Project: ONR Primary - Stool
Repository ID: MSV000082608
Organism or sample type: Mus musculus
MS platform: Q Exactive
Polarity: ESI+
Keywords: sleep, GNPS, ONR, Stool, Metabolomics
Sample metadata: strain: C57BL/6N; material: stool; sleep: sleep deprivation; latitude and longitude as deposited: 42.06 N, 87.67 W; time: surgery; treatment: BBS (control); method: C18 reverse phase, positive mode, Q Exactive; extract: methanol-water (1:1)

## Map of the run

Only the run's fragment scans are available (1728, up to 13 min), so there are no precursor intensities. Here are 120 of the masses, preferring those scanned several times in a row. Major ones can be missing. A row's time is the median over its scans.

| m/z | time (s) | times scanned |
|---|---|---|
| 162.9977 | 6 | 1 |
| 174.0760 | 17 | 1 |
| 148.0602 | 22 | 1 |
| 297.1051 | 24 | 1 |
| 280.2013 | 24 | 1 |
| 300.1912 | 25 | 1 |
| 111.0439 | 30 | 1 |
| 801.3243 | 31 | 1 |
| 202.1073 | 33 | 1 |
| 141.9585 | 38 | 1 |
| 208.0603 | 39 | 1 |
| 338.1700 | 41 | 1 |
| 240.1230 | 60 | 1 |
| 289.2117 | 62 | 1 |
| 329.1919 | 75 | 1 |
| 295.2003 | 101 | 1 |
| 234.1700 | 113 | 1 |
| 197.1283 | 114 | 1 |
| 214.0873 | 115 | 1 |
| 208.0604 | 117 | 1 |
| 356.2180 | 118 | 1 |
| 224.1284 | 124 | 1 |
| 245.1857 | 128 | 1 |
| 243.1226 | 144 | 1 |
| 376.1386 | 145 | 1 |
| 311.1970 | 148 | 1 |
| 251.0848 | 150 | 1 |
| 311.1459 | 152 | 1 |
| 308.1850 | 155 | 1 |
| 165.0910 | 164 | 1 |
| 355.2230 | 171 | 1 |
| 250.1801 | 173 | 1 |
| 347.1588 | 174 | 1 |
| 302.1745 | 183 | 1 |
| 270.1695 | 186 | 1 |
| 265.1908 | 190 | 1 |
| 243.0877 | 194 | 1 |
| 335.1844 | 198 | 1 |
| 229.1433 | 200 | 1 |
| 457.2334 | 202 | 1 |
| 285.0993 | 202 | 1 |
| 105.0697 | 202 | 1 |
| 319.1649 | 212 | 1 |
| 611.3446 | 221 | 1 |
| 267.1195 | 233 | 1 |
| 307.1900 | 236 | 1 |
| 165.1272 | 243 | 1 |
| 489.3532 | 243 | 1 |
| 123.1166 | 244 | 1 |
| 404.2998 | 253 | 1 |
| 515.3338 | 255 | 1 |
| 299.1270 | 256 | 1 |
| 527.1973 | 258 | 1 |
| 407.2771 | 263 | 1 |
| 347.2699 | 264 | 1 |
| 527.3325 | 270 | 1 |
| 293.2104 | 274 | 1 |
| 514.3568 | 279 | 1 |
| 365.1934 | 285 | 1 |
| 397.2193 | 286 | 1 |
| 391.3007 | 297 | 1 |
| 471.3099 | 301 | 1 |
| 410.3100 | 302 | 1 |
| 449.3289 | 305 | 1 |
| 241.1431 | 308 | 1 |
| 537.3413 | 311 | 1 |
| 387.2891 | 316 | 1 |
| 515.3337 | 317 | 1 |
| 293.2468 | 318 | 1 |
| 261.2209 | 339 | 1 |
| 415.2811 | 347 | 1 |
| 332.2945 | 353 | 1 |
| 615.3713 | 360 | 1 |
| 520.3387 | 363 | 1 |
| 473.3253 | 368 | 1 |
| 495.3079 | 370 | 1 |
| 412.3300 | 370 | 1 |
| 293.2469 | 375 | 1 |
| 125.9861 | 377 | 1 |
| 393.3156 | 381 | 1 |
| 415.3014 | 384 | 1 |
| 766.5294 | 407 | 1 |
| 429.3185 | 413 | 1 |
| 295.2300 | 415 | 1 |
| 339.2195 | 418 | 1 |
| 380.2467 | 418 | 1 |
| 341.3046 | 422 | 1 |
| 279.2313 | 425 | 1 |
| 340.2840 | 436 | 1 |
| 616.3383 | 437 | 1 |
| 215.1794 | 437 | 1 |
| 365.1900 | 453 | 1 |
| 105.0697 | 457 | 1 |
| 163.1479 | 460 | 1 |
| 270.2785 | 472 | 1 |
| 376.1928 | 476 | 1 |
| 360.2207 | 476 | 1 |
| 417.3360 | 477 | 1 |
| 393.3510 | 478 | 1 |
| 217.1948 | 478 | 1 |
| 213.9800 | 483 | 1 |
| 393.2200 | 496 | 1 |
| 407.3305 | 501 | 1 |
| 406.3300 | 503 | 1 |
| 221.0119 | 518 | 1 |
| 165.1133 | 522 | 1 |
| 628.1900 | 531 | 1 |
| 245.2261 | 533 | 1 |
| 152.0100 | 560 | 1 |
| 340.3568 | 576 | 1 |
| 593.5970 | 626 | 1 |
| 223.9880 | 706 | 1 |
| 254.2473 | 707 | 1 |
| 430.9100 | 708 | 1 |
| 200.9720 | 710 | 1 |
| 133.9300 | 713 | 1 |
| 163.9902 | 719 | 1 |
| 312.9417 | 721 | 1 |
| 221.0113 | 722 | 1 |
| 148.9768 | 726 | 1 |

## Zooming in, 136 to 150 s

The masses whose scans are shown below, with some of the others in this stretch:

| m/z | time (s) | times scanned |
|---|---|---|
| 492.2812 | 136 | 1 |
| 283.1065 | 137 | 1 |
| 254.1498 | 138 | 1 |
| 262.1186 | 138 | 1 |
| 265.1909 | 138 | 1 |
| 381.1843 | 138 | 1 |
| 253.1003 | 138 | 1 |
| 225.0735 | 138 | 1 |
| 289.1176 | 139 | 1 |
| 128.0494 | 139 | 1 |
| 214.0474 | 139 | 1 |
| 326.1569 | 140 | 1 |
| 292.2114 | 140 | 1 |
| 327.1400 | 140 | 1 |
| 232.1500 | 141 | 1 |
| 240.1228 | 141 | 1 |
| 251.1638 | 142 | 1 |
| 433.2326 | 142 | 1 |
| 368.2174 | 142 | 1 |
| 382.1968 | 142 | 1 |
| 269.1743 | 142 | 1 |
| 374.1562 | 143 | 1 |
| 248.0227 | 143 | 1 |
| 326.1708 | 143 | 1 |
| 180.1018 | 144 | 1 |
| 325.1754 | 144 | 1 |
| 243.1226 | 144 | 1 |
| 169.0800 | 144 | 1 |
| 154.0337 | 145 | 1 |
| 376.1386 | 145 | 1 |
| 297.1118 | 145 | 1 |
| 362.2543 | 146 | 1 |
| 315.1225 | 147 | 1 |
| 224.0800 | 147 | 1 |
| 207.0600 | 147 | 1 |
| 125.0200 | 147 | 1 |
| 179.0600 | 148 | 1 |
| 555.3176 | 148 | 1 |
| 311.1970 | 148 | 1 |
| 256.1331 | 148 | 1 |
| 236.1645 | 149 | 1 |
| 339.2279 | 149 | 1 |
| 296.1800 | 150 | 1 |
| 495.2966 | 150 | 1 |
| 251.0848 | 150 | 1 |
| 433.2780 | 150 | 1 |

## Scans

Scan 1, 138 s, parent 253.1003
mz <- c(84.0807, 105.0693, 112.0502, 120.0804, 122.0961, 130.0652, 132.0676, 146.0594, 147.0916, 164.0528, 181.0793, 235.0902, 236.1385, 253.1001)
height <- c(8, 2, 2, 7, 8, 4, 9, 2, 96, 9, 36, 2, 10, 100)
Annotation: C12H17N2O2S+; most likely C12H16N2O2S as [M+H]+. No structure assigned. Confidence 0.87. Likely class: Benzene and substituted derivatives.
Peaks: m/z 253.1001 C12H17N2O2S+ (precursor); m/z 181.0793 C9H13N2S+ (C3H4O2 lost); m/z 164.0528 C9H10NS+ (C3H7NO2 lost); m/z 147.0916 C9H11N2+; m/z 122.0961 C8H12N+; m/z 120.0804 C8H10N+; m/z 84.0807 C5H10N+
Ranked candidates for C12H16N2O2S [M+H]+: Cc1cccc(C)c1N=C(N)SCCC(=O)O (in silico): 17%; something else: 83%

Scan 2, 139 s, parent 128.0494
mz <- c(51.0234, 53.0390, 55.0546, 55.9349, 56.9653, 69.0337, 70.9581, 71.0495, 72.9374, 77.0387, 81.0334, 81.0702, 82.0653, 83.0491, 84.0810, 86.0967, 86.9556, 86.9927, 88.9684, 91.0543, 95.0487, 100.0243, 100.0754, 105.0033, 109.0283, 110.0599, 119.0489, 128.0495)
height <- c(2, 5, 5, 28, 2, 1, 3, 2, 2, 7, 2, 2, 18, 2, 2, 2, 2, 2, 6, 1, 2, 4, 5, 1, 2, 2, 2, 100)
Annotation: Ion formula probably C9H6N+. This ion alone may not settle the call.

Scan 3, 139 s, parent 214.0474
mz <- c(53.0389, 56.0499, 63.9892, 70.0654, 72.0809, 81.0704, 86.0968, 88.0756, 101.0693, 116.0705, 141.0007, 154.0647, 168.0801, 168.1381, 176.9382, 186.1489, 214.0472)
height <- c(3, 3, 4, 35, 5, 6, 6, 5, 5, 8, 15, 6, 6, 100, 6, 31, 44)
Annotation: Ion formula probably C10H9NNaO3+. This ion alone may not settle the call. Some main peaks are unassigned, so the spectrum may be mixed.

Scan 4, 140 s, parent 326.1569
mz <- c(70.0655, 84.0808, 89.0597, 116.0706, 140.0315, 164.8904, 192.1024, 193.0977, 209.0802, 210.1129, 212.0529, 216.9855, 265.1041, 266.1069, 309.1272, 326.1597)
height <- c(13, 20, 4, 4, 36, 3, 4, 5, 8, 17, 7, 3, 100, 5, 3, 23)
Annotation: Fragments with one fitting formula: 84.0808 C5H10N+, 70.0655 C4H8N+. Often a marker: 84.0808 (lysine or pipecolate immonium); isomers are possible. Tentative formulas, best first: C14H25NNaO6+, score 0.34. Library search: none.

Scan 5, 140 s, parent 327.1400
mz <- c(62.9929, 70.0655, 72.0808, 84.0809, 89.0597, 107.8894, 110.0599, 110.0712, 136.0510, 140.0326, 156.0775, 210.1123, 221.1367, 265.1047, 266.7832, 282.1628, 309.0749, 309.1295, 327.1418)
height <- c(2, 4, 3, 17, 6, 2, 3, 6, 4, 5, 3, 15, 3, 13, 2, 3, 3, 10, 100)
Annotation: Precursor loses H2O to 309.1295. Fragments with one fitting formula: 110.0712 C5H8N3+, 110.0599 C6H8NO+, 89.0597 C4H9O2+, 84.0809 C5H10N+, 72.0808 C4H10N+, 70.0655 C4H8N+. Often a marker: 110.0712 (histidine immonium), 89.0597 (polyethylene glycol unit), 84.0809 (lysine or pipecolate immonium); isomers are possible. Tentative formulas, best first: C12H19N6O5+, score 0.42. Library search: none.

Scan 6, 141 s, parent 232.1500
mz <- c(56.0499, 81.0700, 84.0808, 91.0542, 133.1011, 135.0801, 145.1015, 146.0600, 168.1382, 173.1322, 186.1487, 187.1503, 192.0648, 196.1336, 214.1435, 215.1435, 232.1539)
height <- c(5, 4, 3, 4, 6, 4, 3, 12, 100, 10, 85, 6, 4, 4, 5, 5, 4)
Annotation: No confident formula. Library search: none.

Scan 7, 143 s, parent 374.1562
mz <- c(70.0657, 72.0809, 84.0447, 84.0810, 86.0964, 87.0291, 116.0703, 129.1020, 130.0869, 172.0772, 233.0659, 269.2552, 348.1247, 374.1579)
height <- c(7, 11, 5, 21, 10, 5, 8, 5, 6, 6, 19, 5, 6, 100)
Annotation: Ion formula probably C18H25NNaO6+. This scan alone may not settle the call. Confidence 0.69.
Peaks: m/z 374.1579 C18H25NNaO6+ (precursor); m/z 233.0659 C10H12NNaO4+•; m/z 130.0869 C6H12NO2+; m/z 116.0703 C5H10NO2+; m/z 86.0964 C5H12N+; m/z 84.0810 C5H10N+; m/z 84.0447 C4H6NO+; m/z 72.0809 C4H10N+; m/z 70.0657 C4H8N+
Ranked candidates for C18H25NO6 [M+Na]+: Retrorsine, CC=C1CC(C)C(O)(CO)C(=O)OCC2=CCN3CCC(OC1=O)C23: 21%; Jacobine, CC1CC2(OC2C)C(=O)OC2CCN3CC=C(COC(=O)C1(C)O)C23: 9%; O=C(O)CCCCCCCC(=O)NC(Cc1ccc(O)cc1)C(=O)O (in silico): 3%; something else: 67%

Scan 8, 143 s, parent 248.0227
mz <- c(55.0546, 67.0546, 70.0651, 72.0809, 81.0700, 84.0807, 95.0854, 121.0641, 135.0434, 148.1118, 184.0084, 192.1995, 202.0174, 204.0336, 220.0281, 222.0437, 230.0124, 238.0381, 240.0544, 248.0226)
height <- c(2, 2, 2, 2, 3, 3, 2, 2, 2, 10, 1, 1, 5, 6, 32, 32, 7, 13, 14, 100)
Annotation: Likely calcium adduct ion: CaC10H10NO4+. Confidence 0.82.

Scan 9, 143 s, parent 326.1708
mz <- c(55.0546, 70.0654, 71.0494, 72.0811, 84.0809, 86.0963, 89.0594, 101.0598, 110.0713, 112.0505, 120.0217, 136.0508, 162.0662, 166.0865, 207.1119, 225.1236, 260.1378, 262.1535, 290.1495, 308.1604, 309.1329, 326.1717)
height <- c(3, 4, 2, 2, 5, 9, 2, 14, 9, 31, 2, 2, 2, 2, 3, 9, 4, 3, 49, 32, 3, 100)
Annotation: C15H24N3O5+; most likely C15H23N3O5 as [M+H]+. No structure assigned. This scan alone may not settle the call. Confidence 0.73.
Peaks: m/z 326.1717 C15H24N3O5+ (precursor); m/z 308.1604 C15H22N3O4+ (H2O lost); m/z 290.1495 C15H20N3O3+ (2 H2O lost); m/z 225.1236 C11H17N2O3+; m/z 207.1119 C11H15N2O2+; m/z 166.0865 C9H12NO2+; m/z 162.0662 C8H8N3O+; m/z 136.0508 C6H6N3O+; m/z 112.0505 C4H6N3O+; m/z 110.0713 C5H8N3+; m/z 101.0598 C5H9O2+; m/z 89.0594 C4H9O2+; m/z 86.0963 C5H12N+; m/z 84.0809 C5H10N+; m/z 72.0811 C4H10N+; m/z 70.0654 C4H8N+; m/z 55.0546 C4H7+
Ranked candidates for C15H23N3O5 [M+H]+: O=C(O)CCCCCCCC(=O)NC(Cc1cnc[nH]1)C(=O)O (in silico): 12%; something else: 88%

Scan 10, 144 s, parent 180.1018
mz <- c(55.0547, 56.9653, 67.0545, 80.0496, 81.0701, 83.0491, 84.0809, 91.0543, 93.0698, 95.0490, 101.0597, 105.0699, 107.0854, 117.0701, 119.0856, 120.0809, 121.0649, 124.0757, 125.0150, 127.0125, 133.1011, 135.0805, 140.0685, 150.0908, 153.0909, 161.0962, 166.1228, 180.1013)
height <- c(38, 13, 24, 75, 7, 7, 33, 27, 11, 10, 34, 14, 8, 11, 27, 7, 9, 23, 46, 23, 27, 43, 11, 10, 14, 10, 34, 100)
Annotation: Ion formula probably C10H14NO2+. Confidence 0.90.
Peaks: m/z 180.1013 C10H14NO2+ (precursor); m/z 153.0909 C9H13O2+ (HCN lost); m/z 150.0908 C9H12NO+ (CH2O lost); m/z 135.0805 C9H11O+ (CH3NO lost); m/z 124.0757 C7H10NO+ (C3H4O lost); m/z 121.0649 C8H9O+ (C2H5NO lost); m/z 120.0809 C8H10N+ (C2H4O2 lost); m/z 119.0856 C9H11+ (CH3NO2 lost); m/z 117.0701 C9H9+ (CH5NO2 lost); m/z 107.0854 C8H11+ (C2H3NO2 lost); m/z 105.0699 C8H9+ (C2H5NO2 lost); m/z 101.0597 C5H9O2+ (C5H5N lost); m/z 95.0490 C6H7O+ (C4H7NO lost); m/z 93.0698 C7H9+ (C3H5NO2 lost); m/z 91.0543 C7H7+ (C3H7NO2 lost); m/z 84.0809 C5H10N+ (C5H4O2 lost); m/z 83.0491 C5H7O+ (C5H7NO lost); m/z 81.0701 C6H9+ (C4H5NO2 lost); m/z 80.0496 C5H6N+; m/z 67.0545 C5H7+; m/z 55.0547 C4H7+

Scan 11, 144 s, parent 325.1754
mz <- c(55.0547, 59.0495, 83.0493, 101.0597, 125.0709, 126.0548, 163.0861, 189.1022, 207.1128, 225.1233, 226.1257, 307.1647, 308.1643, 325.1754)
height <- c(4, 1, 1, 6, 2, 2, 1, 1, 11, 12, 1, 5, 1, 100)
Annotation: C16H25N2O5+; most likely C16H24N2O5 as [M+H]+. No structure assigned. This scan alone may not settle the call. Confidence 0.73.
Peaks: m/z 325.1754 C16H25N2O5+ (precursor); m/z 307.1647 C16H23N2O4+ (H2O lost); m/z 225.1233 C11H17N2O3+; m/z 207.1128 C11H15N2O2+; m/z 189.1022 C11H13N2O+; m/z 163.0861 C9H11N2O+; m/z 126.0548 C6H8NO2+; m/z 125.0709 C6H9N2O+; m/z 101.0597 C5H9O2+; m/z 83.0493 C5H7O+; m/z 59.0495 C3H7O+; m/z 55.0547 C4H7+

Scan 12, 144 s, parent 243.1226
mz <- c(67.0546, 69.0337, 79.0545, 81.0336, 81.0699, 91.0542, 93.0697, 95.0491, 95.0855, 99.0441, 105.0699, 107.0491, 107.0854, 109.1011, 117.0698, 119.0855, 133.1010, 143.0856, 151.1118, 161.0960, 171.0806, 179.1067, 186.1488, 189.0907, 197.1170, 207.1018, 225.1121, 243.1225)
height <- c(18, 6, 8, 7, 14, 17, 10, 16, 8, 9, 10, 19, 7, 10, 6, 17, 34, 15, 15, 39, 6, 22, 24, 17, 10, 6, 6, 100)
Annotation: Precursor loses CH2O2 to 197.1170, 3 H2O to 189.0907, CH2O2 + H2O to 179.1067, C6H10O5 to 81.0699. Fragments with one fitting formula: 151.1118 C10H15O+, 133.1010 C10H13+, 119.0855 C9H11+, 109.1011 C8H13+, 107.0854 C8H11+, 107.0491 C7H7O+, 105.0699 C8H9+, 99.0441 C5H7O2+, 95.0855 C7H11+, 95.0491 C6H7O+, 93.0697 C7H9+, 91.0542 C7H7+, 81.0699 C6H9+, 81.0336 C5H5O+, 79.0545 C6H7+, 69.0337 C4H5O+, 67.0546 C5H7+. Often a marker: 91.0542 (benzyl or tropylium); isomers are possible. No confident formula. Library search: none.

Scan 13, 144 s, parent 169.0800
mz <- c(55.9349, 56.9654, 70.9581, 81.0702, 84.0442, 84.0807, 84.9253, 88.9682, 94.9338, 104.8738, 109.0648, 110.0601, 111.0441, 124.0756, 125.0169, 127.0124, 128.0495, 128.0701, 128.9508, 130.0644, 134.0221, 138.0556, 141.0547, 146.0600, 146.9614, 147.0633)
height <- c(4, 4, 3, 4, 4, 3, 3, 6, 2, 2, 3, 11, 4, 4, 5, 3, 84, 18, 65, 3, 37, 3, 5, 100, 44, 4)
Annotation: No confident formula. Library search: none.

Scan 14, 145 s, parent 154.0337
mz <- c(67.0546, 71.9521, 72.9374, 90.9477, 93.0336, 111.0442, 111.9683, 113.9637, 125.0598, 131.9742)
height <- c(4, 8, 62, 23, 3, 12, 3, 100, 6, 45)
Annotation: Reads as inorganic or metal-containing ion. Confidence 0.80.

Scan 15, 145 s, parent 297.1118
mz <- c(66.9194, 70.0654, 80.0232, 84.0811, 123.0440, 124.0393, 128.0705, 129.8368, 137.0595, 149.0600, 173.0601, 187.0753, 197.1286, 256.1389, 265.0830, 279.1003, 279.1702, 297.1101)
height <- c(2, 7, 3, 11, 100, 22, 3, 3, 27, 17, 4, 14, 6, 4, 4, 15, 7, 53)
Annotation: Precursor loses H2O to 279.1003. Fragments with one fitting formula: 124.0393 C6H6NO2+, 123.0440 C7H7O2+, 84.0811 C5H10N+, 70.0654 C4H8N+. No confident formula. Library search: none.

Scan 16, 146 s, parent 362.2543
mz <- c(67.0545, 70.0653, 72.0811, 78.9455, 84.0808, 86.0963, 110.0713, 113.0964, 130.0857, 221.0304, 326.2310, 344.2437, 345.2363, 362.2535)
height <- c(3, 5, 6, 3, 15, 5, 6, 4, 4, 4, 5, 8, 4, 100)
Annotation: Precursor loses H2O to 344.2437. Tentative formulas, best first: C18H36NO6+, score 0.66; C19H32N5O2+, score 0.33. The first would be C18H35NO6 as [M+H]+. Assuming C18H36NO6+: fragments: 344.2437 C18H34NO5+, 130.0857 C6H12NO2+, 113.0964 C7H13O+, 86.0963 C5H12N+, 84.0808 C5H10N+, 72.0811 C4H10N+, 70.0653 C4H8N+, 67.0545 C5H7+. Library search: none.

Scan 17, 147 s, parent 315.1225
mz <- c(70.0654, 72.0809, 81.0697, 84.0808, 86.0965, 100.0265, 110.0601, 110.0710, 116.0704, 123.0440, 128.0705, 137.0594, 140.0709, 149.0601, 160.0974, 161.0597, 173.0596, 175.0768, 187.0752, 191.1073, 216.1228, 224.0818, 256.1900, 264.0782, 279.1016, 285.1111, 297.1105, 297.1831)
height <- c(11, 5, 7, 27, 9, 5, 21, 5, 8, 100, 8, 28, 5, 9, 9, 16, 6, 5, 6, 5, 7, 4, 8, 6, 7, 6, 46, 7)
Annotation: Fragments with one fitting formula: 140.0709 C7H10NO2+, 128.0705 C6H10NO2+, 123.0440 C7H7O2+, 116.0704 C5H10NO2+, 110.0710 C5H8N3+, 110.0601 C6H8NO+, 86.0965 C5H12N+, 84.0808 C5H10N+, 81.0697 C6H9+, 70.0654 C4H8N+. Often a marker: 84.0808 (lysine or pipecolate immonium); isomers are possible. No confident formula. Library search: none.

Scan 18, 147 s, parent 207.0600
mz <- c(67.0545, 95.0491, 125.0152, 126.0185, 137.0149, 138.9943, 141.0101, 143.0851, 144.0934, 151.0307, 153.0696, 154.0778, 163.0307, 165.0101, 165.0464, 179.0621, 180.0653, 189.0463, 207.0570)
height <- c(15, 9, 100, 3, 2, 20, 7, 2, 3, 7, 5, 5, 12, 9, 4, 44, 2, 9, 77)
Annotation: Fragments with one fitting formula: 95.0491 C6H7O+, 67.0545 C5H7+. No confident formula. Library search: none.

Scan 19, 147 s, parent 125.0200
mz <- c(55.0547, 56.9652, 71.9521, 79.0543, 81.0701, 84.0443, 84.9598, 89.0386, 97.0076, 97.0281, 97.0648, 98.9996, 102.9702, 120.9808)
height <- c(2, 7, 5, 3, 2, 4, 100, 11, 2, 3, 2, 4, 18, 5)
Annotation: Reads as inorganic or metal-containing ion. Confidence 0.80.

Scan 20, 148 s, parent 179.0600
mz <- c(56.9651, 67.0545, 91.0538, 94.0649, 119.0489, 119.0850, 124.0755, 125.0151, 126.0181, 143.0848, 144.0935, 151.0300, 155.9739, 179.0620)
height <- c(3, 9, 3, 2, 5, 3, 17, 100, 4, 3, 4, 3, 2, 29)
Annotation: C11H12Cl+; most likely C11H11Cl as [M+H]+. No structure assigned. Confidence 0.78. Likely class: Benzene and substituted derivatives.
Peaks: m/z 179.0620 C11H12Cl+ (precursor); m/z 125.0151 C7H6Cl+ (C4H6 lost); m/z 67.0545 C5H7+

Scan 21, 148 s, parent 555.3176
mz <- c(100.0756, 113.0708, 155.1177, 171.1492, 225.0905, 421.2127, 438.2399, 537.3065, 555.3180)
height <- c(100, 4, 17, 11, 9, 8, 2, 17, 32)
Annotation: Ion formula probably C30H43N4O6+. This scan alone may not settle the call. Confidence 0.69.
Peaks: m/z 555.3180 C30H43N4O6+ (precursor); m/z 537.3065 C30H41N4O5+ (H2O lost); m/z 421.2127 C25H29N2O4+; m/z 225.0905 C15H13O2+; m/z 171.1492 C9H19N2O+; m/z 155.1177 C8H15N2O+; m/z 100.0756 C5H10NO+

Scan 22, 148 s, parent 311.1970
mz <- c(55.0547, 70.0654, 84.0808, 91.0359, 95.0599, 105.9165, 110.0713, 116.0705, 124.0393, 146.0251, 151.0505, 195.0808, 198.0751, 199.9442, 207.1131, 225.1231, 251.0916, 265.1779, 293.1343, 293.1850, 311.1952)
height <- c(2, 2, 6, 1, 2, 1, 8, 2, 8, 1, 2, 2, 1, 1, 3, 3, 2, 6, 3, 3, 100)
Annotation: Ion formula probably C16H27N2O4+. This scan alone may not settle the call. Confidence 0.78.
Peaks: m/z 311.1952 C16H27N2O4+ (precursor); m/z 293.1850 C16H25N2O3+ (H2O lost); m/z 225.1231 C11H17N2O3+ (C5H10O lost); m/z 207.1131 C11H15N2O2+; m/z 198.0751 C9H12NO4+; m/z 151.0505 C7H7N2O2+; m/z 124.0393 C6H6NO2+; m/z 116.0705 C5H10NO2+; m/z 95.0599 C5H7N2+; m/z 84.0808 C5H10N+; m/z 70.0654 C4H8N+; m/z 55.0547 C4H7+

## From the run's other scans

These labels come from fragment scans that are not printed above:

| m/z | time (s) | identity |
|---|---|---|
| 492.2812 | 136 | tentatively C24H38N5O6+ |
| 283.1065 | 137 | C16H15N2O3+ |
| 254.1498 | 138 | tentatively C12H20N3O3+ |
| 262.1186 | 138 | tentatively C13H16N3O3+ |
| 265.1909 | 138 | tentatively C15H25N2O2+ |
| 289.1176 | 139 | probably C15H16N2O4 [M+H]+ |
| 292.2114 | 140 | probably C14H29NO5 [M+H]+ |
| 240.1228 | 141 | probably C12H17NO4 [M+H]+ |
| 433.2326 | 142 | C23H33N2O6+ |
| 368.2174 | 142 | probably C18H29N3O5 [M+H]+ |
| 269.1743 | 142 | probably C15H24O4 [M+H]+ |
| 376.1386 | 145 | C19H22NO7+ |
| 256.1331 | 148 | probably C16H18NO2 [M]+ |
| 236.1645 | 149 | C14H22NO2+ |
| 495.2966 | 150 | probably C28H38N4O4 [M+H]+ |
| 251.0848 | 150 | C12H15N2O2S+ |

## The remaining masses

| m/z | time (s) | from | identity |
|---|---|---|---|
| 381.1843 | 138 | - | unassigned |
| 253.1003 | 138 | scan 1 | probably C12H16N2O2S [M+H]+ |
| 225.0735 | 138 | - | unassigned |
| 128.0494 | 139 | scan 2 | tentatively C9H6N+ |
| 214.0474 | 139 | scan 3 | tentatively C10H9NNaO3+ (the spectrum may be mixed) |
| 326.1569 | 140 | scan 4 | unassigned |
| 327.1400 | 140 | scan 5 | unassigned |
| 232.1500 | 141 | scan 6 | unassigned |
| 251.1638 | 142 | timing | probably [M+H-H2O]+ of the molecule that gives 269.1743 (C15H24O4) |
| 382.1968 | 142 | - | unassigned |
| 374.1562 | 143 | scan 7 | tentatively C18H25NNaO6+ |
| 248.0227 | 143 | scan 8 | probably a calcium adduct ion |
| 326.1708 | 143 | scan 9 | probably C15H23N3O5 [M+H]+ |
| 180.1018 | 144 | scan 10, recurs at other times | tentatively C10H14NO2+ (perhaps background, or a peak's tail) |
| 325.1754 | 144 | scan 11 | probably C16H24N2O5 [M+H]+ |
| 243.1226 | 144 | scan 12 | unassigned |
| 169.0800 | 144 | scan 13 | unassigned |
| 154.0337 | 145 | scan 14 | probably an inorganic or metal-containing ion |
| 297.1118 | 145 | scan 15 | unassigned |
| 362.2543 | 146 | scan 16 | unassigned |
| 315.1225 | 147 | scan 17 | unassigned |
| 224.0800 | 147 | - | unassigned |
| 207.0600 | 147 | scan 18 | unassigned |
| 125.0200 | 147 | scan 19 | probably an inorganic or metal-containing ion |
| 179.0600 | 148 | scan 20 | probably C11H11Cl [M+H]+ |
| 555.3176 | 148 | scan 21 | tentatively C30H43N4O6+ |
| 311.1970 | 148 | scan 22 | tentatively C16H27N2O4+ |
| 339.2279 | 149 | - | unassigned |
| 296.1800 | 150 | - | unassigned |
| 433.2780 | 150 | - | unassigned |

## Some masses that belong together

- At 142 s, 2 masses probably come from one molecule, C15H24O4: 269.1743 [M+H]+ and 251.1638 [M+H-H2O]+.